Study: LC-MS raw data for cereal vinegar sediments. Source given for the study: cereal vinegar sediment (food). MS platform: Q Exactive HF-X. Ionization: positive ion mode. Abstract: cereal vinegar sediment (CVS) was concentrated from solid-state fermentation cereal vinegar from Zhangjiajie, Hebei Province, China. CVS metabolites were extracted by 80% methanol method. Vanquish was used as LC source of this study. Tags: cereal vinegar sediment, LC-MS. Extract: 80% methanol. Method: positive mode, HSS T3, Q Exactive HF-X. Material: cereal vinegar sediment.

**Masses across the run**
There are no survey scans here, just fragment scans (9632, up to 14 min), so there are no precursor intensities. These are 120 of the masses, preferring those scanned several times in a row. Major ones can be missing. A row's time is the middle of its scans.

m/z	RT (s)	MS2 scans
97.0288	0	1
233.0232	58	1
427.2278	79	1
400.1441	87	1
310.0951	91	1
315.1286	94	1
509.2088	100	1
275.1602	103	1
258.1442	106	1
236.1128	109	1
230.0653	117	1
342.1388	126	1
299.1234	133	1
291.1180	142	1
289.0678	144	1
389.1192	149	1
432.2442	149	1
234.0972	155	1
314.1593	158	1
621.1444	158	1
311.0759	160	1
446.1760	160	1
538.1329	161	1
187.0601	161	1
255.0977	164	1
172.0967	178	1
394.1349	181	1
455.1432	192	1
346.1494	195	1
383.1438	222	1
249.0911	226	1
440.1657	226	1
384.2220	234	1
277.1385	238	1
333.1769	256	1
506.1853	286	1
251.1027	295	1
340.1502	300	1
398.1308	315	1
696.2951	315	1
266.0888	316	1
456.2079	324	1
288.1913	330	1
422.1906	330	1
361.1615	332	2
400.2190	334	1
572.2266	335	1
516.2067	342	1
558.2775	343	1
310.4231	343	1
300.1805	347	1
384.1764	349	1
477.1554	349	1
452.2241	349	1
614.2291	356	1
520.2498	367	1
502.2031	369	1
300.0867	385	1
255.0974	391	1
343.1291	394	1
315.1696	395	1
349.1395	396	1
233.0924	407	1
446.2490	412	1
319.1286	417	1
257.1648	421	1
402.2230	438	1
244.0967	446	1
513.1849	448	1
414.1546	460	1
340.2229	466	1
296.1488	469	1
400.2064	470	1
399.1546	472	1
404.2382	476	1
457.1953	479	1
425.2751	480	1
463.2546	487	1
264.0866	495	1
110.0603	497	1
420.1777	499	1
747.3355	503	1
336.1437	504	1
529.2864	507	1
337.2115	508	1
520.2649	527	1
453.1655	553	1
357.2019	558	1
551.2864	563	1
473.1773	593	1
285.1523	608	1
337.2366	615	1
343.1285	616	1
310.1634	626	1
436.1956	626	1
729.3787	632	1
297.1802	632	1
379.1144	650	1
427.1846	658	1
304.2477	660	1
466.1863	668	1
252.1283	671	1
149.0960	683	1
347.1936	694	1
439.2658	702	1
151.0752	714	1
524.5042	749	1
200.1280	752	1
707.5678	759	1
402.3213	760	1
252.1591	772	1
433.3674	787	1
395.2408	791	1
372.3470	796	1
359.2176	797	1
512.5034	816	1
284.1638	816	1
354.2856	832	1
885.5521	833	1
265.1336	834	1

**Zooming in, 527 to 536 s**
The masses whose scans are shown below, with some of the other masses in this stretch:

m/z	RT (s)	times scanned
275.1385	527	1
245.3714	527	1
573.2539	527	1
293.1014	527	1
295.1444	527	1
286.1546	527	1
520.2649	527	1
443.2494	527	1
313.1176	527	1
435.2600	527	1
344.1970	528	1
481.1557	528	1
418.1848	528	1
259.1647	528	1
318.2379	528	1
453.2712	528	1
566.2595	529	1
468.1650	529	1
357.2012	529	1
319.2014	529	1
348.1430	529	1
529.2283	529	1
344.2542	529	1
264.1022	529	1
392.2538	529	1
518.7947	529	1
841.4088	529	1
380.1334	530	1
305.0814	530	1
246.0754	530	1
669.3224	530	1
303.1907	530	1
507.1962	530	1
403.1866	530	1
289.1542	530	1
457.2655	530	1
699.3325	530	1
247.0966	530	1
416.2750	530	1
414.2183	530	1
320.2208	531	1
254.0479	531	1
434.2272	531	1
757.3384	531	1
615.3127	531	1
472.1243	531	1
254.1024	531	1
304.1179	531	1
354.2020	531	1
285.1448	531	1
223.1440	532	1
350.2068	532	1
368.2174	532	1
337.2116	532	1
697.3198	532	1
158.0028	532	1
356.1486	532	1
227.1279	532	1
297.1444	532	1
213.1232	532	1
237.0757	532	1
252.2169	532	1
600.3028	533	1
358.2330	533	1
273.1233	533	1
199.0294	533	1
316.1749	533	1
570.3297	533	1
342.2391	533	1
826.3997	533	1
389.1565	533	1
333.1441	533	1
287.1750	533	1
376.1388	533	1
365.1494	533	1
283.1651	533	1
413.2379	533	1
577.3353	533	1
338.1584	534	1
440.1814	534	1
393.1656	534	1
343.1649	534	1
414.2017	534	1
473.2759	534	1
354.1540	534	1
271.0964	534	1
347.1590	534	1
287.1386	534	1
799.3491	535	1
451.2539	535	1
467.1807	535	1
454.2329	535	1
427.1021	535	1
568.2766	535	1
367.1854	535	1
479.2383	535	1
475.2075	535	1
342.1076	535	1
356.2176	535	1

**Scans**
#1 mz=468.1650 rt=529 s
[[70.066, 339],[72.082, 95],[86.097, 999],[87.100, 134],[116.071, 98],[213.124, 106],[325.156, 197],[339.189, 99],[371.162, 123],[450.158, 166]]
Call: Fragments with one fitting formula: 116.071 C5H10NO2+, 86.097 C5H12N+, 72.082 C4H10N+, 70.066 C4H8N+. Possible markers: 86.097 (leucine or isoleucine immonium), 70.066 (proline immonium).

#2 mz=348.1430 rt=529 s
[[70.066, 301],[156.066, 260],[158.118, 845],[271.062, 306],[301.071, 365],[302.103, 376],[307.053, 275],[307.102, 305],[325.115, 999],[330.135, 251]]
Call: Losses from the precursor: C2H6O to 302.103. Fragments with one fitting formula: 158.118 C8H16NO2+, 70.066 C4H8N+. Possible markers: 70.066 (proline immonium).

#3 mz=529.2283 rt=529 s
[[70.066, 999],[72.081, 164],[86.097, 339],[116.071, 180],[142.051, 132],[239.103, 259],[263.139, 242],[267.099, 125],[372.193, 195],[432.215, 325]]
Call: Fragments with one fitting formula: 142.051 C6H8NO3+, 116.071 C5H10NO2+, 86.097 C5H12N+, 72.081 C4H10N+, 70.066 C4H8N+. Possible markers: 86.097 (leucine or isoleucine immonium), 70.066 (proline immonium).

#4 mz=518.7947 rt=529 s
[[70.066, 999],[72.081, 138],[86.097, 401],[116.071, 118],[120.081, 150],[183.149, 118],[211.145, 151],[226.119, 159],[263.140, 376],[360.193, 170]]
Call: Fragments with one fitting formula: 120.081 C8H10N+, 116.071 C5H10NO2+, 86.097 C5H12N+, 72.081 C4H10N+. Possible markers: 86.097 (leucine or isoleucine immonium).

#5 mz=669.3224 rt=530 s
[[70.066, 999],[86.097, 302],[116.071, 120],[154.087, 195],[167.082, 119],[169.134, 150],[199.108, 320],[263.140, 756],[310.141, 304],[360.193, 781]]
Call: Fragments with one fitting formula: 169.134 C9H17N2O+, 167.082 C8H11N2O2+, 154.087 C8H12NO2+, 116.071 C5H10NO2+, 86.097 C5H12N+, 70.066 C4H8N+. Possible markers: 86.097 (leucine or isoleucine immonium), 70.066 (proline immonium).

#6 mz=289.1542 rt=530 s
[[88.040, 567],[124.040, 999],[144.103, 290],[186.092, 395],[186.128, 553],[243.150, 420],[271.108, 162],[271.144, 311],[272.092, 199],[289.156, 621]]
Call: Ion formula probably C16H21N2O3+.
Peaks: 289.156 = C16H21N2O3+ (precursor); 271.144 = C16H19N2O2+; 243.150 = C15H19N2O+; 186.128 = C13H16N+; 186.092 = C12H12NO+; 144.103 = C7H14NO2+; 124.040 = C6H6NO2+; 88.040 = C3H6NO2+

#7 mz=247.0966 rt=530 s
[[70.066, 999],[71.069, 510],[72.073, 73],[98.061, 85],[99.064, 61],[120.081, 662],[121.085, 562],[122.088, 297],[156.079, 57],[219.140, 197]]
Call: Fragments with one fitting formula: 98.061 C5H8NO+, 70.066 C4H8N+. Possible markers: 70.066 (proline immonium).

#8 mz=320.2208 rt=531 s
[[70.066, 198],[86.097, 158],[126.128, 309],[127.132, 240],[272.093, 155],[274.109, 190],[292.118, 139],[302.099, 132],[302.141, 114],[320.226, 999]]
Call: Fragments with one fitting formula: 126.128 C8H16N+, 86.097 C5H12N+. Possible markers: 86.097 (leucine or isoleucine immonium).

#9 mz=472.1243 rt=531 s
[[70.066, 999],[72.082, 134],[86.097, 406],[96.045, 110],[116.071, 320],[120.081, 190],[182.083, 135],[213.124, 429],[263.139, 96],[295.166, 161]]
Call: Fragments with one fitting formula: 120.081 C8H10N+, 116.071 C5H10NO2+, 96.045 C5H6NO+, 86.097 C5H12N+, 70.066 C4H8N+. Possible markers: 120.081 (phenylalanine immonium), 86.097 (leucine or isoleucine immonium), 70.066 (proline immonium).

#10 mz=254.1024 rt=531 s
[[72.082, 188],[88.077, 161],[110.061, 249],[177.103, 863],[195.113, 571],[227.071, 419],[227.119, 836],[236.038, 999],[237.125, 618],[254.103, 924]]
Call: Ion formula probably C12H16NO5+. This ion alone may not settle the call.

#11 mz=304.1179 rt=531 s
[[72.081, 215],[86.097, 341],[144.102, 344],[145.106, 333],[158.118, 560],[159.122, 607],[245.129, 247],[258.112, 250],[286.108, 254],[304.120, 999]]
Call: Ion formula probably C16H18NO5+. A better scan would help confirm this.

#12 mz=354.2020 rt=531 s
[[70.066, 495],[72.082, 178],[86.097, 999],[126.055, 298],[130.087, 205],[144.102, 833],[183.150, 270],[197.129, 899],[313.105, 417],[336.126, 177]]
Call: Ion formula probably C17H28N3O5+. The call may need more than this one scan.
Peaks: 197.129 = C10H17N2O2+; 183.150 = C10H19N2O+; 144.102 = C7H14NO2+; 130.087 = C6H12NO2+; 126.055 = C6H8NO2+; 86.097 = C5H12N+; 72.082 = C4H10N+; 70.066 = C4H8N+

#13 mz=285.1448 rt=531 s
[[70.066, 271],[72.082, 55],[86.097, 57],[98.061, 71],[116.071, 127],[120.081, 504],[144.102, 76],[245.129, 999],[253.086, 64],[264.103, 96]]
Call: Ion formula probably C13H21N2O5+. This ion alone may not settle the call.

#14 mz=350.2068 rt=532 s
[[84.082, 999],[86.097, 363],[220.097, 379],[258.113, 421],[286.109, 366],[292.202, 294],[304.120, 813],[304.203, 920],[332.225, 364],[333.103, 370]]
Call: Ion formula probably C18H28N3O4+.
Peaks: 304.203 = C17H26N3O2+; 292.202 = C16H26N3O2+; 258.113 = C15H16NO3+; 220.097 = C12H14NO3+; 86.097 = C5H12N+; 84.082 = C5H10N+

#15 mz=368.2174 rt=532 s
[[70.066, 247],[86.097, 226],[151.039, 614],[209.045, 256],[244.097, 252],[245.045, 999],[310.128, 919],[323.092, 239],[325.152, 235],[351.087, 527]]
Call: Fragments with one fitting formula: 86.097 C5H12N+. Possible markers: 86.097 (leucine or isoleucine immonium).

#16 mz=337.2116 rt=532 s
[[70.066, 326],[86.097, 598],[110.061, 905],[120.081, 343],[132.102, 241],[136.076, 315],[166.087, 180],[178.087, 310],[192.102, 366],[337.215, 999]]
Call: Ion formula probably C18H29N2O4+.
Peaks: 337.215 = C18H29N2O4+ (precursor); 192.102 = C11H14NO2+; 178.087 = C10H12NO2+; 166.087 = C9H12NO2+; 136.076 = C8H10NO+; 132.102 = C6H14NO2+; 120.081 = C8H10N+; 110.061 = C6H8NO+; 86.097 = C5H12N+; 70.066 = C4H8N+

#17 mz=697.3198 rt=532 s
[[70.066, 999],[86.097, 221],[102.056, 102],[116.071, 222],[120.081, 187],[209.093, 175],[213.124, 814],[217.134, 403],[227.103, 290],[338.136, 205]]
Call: Fragments with one fitting formula: 120.081 C8H10N+, 116.071 C5H10NO2+, 102.056 C4H8NO2+, 86.097 C5H12N+, 70.066 C4H8N+. Possible markers: 120.081 (phenylalanine immonium), 86.097 (leucine or isoleucine immonium), 70.066 (proline immonium).

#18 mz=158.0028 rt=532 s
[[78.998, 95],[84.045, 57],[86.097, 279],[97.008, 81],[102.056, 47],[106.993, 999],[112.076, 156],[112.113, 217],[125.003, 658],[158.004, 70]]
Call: Not annotated.

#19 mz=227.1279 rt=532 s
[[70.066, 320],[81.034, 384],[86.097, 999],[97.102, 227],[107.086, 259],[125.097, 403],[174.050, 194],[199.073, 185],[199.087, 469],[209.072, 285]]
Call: Fragments with one fitting formula: 125.097 C8H13O+, 107.086 C8H11+, 97.102 C7H13+, 86.097 C5H12N+, 81.034 C5H5O+, 70.066 C4H8N+. Possible markers: 86.097 (leucine or isoleucine immonium), 70.066 (proline immonium).

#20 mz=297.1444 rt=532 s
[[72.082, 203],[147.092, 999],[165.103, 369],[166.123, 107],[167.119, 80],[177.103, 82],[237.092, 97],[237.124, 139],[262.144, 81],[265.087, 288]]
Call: Likely formula C14H20N2O5 ([M+H]+, ion C14H21N2O5+).
Peaks: 237.124 = C12H17N2O3+; 177.103 = C10H13N2O+; 167.119 = C9H15N2O+; 166.123 = C10H16NO+; 165.103 = C9H13N2O+; 147.092 = C9H11N2+; 72.082 = C4H10N+

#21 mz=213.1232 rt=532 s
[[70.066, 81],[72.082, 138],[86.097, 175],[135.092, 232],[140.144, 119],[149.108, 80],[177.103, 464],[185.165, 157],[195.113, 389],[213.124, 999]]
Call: Composition C10H17N2O3+; not identified further. Class: Diazines.
Peaks: 213.124 = C10H17N2O3+ (precursor); 195.113 = C10H15N2O2+; 177.103 = C10H13N2O+; 149.108 = C9H13N2+; 135.092 = C8H11N2+; 86.097 = C5H12N+; 72.082 = C4H10N+; 70.066 = C4H8N+

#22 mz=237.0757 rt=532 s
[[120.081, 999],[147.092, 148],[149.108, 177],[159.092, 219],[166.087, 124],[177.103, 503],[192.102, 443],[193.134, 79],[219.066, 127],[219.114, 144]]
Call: Losses from the precursor: H2O to 219.066.

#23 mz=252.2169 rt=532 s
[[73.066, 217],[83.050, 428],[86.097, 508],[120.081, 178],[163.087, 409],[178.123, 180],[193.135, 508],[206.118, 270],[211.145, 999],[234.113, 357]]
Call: Ion formula probably C12H30NO4+. The call may need more than this one scan.

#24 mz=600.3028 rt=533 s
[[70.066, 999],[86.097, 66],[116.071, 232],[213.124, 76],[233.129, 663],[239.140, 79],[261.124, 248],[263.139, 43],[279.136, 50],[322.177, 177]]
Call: Composition C30H42N5O8+; not identified further. Class: Polypeptides.
Peaks: 322.177 = C16H24N3O4+; 279.136 = C14H19N2O4+; 263.139 = C14H19N2O3+; 261.124 = C14H17N2O3+; 239.140 = C12H19N2O3+; 233.129 = C13H17N2O2+; 213.124 = C10H17N2O3+; 116.071 = C5H10NO2+; 86.097 = C5H12N+; 70.066 = C4H8N+

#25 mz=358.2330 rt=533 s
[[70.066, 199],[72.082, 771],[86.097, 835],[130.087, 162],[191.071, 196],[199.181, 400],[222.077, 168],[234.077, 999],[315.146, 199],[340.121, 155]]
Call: Fragments with one fitting formula: 130.087 C6H12NO2+, 86.097 C5H12N+, 72.082 C4H10N+, 70.066 C4H8N+. Possible markers: 86.097 (leucine or isoleucine immonium), 70.066 (proline immonium).

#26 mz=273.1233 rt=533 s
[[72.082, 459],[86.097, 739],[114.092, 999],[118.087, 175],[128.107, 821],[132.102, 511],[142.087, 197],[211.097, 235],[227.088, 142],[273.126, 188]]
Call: Composition C15H17N2O3+; not identified further.
Peaks: 273.126 = C15H17N2O3+ (precursor); 142.087 = C7H12NO2+; 118.087 = C5H12NO2+; 114.092 = C6H12NO+; 86.097 = C5H12N+; 72.082 = C4H10N+

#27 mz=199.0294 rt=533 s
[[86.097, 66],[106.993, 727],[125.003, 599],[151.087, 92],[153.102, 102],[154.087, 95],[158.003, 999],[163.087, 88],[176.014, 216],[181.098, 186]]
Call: Unassigned.

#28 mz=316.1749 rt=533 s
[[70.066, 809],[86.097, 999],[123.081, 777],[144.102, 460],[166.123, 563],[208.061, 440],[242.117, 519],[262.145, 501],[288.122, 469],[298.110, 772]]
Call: Ion formula probably C15H26NO6+. This ion alone may not settle the call.
Peaks: 262.145 = C15H20NO3+; 242.117 = C12H18O5+•; 166.123 = C10H16NO+; 144.102 = C7H14NO2+; 123.081 = C8H11O+; 86.097 = C5H12N+; 70.066 = C4H8N+

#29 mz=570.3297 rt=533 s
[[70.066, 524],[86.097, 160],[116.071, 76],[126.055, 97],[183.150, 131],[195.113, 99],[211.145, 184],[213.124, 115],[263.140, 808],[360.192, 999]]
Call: Likely formula C30H43N5O6 ([M+H]+, ion C30H44N5O6+). Class: Polypeptides.
Chance of each structure for C30H43N5O6 [M+H]+: CC(C)CC(N)C(=O)N1CCCC1C(=O)N1CCCC1C(=O)N1CCCC1C(=O)NC(Cc1ccccc1)C(=O)O (0.24); CCC(C)C(NC(=O)C1CCCN1)C(=O)N1CCCC1C(=O)N1CCCC1C(=O)NC(Cc1ccccc1)C(=O)O (in silico) (0.05); CCC(C)C(N)C(=O)N1CCCC1C(=O)N1CCCC1C(=O)N1CCCC1C(=O)NC(Cc1ccccc1)C(=O)O (in silico) (0.03); other (0.68)
Peaks: 360.192 = C19H26N3O4+; 263.140 = C14H19N2O3+; 213.124 = C10H17N2O3+; 211.145 = C11H19N2O2+; 195.113 = C10H15N2O2+; 183.150 = C10H19N2O+; 126.055 = C6H8NO2+; 116.071 = C5H10NO2+; 86.097 = C5H12N+; 70.066 = C4H8N+

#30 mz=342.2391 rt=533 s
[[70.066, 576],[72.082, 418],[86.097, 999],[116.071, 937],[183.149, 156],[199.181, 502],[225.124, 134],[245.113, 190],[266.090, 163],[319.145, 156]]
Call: Likely formula C17H31N3O4 ([M+H]+, ion C17H32N3O4+).
Chance of each structure for C17H31N3O4 [M+H]+: Ile-Ile-Pro, CCC(C)C(N)C(=O)NC(C(=O)N1CCCC1C(=O)O)C(C)CC (0.20); Ile-Leu-Pro, CCC(C)C(N)C(=O)NC(CC(C)C)C(=O)N1CCCC1C(=O)O (0.10); Leu-Leu-Pro, CC(C)CC(N)C(=O)NC(CC(C)C)C(=O)N1CCCC1C(=O)O (0.10); Leu-Ile-Pro, CCC(C)C(NC(=O)C(N)CC(C)C)C(=O)N1CCCC1C(=O)O (0.09); other (0.51)
Peaks: 225.124 = C11H17N2O3+; 199.181 = C11H23N2O+; 183.149 = C10H19N2O+; 116.071 = C5H10NO2+; 86.097 = C5H12N+; 72.082 = C4H10N+; 70.066 = C4H8N+

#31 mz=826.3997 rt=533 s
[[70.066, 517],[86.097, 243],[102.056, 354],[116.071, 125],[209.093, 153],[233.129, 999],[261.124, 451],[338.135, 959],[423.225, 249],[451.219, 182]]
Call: Fragments with one fitting formula: 116.071 C5H10NO2+, 102.056 C4H8NO2+, 86.097 C5H12N+, 70.066 C4H8N+. Possible markers: 86.097 (leucine or isoleucine immonium), 70.066 (proline immonium).

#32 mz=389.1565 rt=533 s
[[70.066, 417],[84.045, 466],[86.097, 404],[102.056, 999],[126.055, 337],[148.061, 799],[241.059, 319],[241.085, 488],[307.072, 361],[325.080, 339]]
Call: Likely formula C16H24N2O9 ([M+H]+, ion C16H25N2O9+). Class: Carboxylic acids and derivatives.
Peaks: 325.080 = C14H15NO8+•; 241.059 = C10H11NO6+•; 148.061 = C5H10NO4+; 126.055 = C6H8NO2+; 102.056 = C4H8NO2+; 86.097 = C5H12N+; 84.045 = C4H6NO+; 70.066 = C4H8N+

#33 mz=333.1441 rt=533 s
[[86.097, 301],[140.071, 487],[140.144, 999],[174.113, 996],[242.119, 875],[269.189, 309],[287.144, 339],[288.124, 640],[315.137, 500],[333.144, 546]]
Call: Ion formula probably C17H21N2O5+.
Peaks: 333.144 = C17H21N2O5+ (precursor); 288.124 = C16H18NO4+; 242.119 = C15H16NO2+; 174.113 = C8H16NO3+; 140.071 = C7H10NO2+; 86.097 = C5H12N+

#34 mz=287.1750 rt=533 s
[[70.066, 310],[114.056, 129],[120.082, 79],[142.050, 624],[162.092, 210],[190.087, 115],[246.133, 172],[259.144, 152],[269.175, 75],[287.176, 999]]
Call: Losses from the precursor: C2H4 to 259.144. Fragments with one fitting formula: 120.082 C8H10N+, 114.056 C5H8NO2+, 70.066 C4H8N+. Possible markers: 70.066 (proline immonium).

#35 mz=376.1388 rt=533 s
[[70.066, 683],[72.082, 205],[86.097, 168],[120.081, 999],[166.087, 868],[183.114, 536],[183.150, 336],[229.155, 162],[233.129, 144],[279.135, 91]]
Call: Likely formula C19H21NO7 ([M+H]+, ion C19H22NO7+).
Peaks: 166.087 = C9H12NO2+; 120.081 = C8H10N+; 86.097 = C5H12N+; 72.082 = C4H10N+; 70.066 = C4H8N+

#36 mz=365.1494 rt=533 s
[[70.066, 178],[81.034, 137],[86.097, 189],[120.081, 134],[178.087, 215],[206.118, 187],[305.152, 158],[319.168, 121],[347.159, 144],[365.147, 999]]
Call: Ranked ion formulas (unconfirmed): C21H21N2O4+, score 0.58. The first would be C21H20N2O4 as [M+H]+. Assuming C21H21N2O4+: peaks explained: 206.118 C12H16NO2+, 178.087 C10H12NO2+, 120.081 C8H10N+, 86.097 C5H12N+, 81.034 C5H5O+, 70.066 C4H8N+.

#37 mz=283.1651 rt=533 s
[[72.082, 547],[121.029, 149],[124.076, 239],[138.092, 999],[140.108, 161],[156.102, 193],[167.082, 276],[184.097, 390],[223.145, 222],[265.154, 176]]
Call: Composition C14H23N2O4+; not identified further. Class: Carboxylic acids and derivatives.
Peaks: 223.145 = C12H19N2O2+; 184.097 = C9H14NO3+; 167.082 = C8H11N2O2+; 156.102 = C8H14NO2+; 140.108 = C8H14NO+; 138.092 = C8H12NO+; 124.076 = C7H10NO+; 121.029 = C7H5O2+; 72.082 = C4H10N+

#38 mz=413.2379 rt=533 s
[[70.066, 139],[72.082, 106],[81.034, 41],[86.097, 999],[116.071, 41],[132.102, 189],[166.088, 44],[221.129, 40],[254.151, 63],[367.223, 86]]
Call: Likely formula C19H32N4O6 ([M+H]+, ion C19H33N4O6+).
Peaks: 254.151 = C12H20N3O3+; 166.088 = C9H12NO2+; 132.102 = C6H14NO2+; 116.071 = C5H10NO2+; 86.097 = C5H12N+; 81.034 = C5H5O+; 72.082 = C4H10N+; 70.066 = C4H8N+

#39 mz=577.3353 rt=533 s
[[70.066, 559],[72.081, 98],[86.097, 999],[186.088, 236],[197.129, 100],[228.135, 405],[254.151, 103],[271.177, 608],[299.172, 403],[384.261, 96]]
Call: Likely formula C28H44N6O7 ([M+H]+, ion C28H45N6O7+).
Peaks: 384.261 = C18H34N5O4+; 299.172 = C13H23N4O4+; 271.177 = C12H23N4O3+; 254.151 = C12H20N3O3+; 228.135 = C10H18N3O3+; 197.129 = C10H17N2O2+; 186.088 = C7H12N3O3+; 86.097 = C5H12N+; 72.081 = C4H10N+; 70.066 = C4H8N+

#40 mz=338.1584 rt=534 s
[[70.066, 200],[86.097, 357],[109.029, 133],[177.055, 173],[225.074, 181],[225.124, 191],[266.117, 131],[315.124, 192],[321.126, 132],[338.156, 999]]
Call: Fragments with one fitting formula: 109.029 C6H5O2+, 86.097 C5H12N+, 70.066 C4H8N+. Possible markers: 86.097 (leucine or isoleucine immonium), 70.066 (proline immonium).

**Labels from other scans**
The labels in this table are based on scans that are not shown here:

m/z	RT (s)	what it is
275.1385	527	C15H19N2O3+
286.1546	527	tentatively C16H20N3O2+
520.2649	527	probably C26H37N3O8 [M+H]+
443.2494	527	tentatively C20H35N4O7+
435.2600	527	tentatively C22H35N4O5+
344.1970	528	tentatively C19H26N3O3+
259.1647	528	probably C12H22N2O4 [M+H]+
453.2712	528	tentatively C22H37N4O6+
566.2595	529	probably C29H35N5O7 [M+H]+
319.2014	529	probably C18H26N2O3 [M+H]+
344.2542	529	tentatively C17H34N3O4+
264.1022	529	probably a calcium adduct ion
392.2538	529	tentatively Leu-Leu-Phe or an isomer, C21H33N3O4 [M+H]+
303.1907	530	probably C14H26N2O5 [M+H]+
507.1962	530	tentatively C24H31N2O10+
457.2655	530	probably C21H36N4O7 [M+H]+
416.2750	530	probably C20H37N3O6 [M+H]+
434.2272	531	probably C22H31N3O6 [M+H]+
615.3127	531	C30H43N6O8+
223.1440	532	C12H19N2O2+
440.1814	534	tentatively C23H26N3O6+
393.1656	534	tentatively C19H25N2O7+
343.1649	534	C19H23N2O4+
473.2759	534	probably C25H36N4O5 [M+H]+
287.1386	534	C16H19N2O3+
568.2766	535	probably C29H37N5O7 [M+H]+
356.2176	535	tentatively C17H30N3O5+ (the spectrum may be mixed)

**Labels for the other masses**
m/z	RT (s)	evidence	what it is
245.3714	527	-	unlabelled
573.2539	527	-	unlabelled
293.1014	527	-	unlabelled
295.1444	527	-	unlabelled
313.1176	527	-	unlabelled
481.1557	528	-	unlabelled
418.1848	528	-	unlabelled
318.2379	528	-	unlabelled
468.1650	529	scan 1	unlabelled
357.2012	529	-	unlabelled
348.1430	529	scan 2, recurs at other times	unlabelled (perhaps background, or a peak's tail)
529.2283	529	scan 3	unlabelled
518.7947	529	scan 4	unlabelled
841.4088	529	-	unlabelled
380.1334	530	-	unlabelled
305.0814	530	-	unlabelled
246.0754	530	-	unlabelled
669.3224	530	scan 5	unlabelled
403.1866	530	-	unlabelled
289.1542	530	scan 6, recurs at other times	tentatively C16H21N2O3+ (perhaps background, or a peak's tail)
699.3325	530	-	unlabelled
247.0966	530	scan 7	unlabelled
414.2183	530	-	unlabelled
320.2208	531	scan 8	unlabelled
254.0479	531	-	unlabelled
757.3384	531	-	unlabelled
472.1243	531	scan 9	unlabelled
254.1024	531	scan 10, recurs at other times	tentatively C12H16NO5+ (perhaps background, or a peak's tail)
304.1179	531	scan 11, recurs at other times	tentatively C16H18NO5+ (perhaps background, or a peak's tail)
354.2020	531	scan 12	tentatively C17H28N3O5+
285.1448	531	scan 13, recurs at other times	tentatively C13H21N2O5+ (perhaps background, or a peak's tail)
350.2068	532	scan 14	tentatively C18H28N3O4+
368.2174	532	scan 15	unlabelled
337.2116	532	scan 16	tentatively C18H29N2O4+
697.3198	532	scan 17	unlabelled
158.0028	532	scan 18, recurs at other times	unlabelled (perhaps background, or a peak's tail)
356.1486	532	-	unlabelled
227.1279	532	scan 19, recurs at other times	unlabelled (perhaps background, or a peak's tail)
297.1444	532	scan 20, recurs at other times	probably C14H20N2O5 [M+H]+ (perhaps background, or a peak's tail)
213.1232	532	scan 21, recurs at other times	C10H17N2O3+ (perhaps background, or a peak's tail)
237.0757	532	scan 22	unlabelled
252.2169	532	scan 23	tentatively C12H30NO4+
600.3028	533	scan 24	C30H42N5O8+
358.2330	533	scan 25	unlabelled
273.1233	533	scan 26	C15H17N2O3+
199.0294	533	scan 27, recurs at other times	unlabelled (perhaps background, or a peak's tail)
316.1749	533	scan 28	tentatively C15H26NO6+
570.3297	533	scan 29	probably C30H43N5O6 [M+H]+
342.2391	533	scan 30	probably C17H31N3O4 [M+H]+
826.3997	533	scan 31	unlabelled
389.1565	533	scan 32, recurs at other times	probably C16H24N2O9 [M+H]+ (perhaps background, or a peak's tail)
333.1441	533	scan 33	tentatively C17H21N2O5+
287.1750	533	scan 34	unlabelled
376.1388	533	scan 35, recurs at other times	probably C19H21NO7 [M+H]+ (perhaps background, or a peak's tail)
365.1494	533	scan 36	unlabelled
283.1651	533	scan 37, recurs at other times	C14H23N2O4+ (perhaps background, or a peak's tail)
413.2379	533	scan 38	probably C19H32N4O6 [M+H]+
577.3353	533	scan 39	probably C28H44N6O7 [M+H]+
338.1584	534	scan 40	unlabelled
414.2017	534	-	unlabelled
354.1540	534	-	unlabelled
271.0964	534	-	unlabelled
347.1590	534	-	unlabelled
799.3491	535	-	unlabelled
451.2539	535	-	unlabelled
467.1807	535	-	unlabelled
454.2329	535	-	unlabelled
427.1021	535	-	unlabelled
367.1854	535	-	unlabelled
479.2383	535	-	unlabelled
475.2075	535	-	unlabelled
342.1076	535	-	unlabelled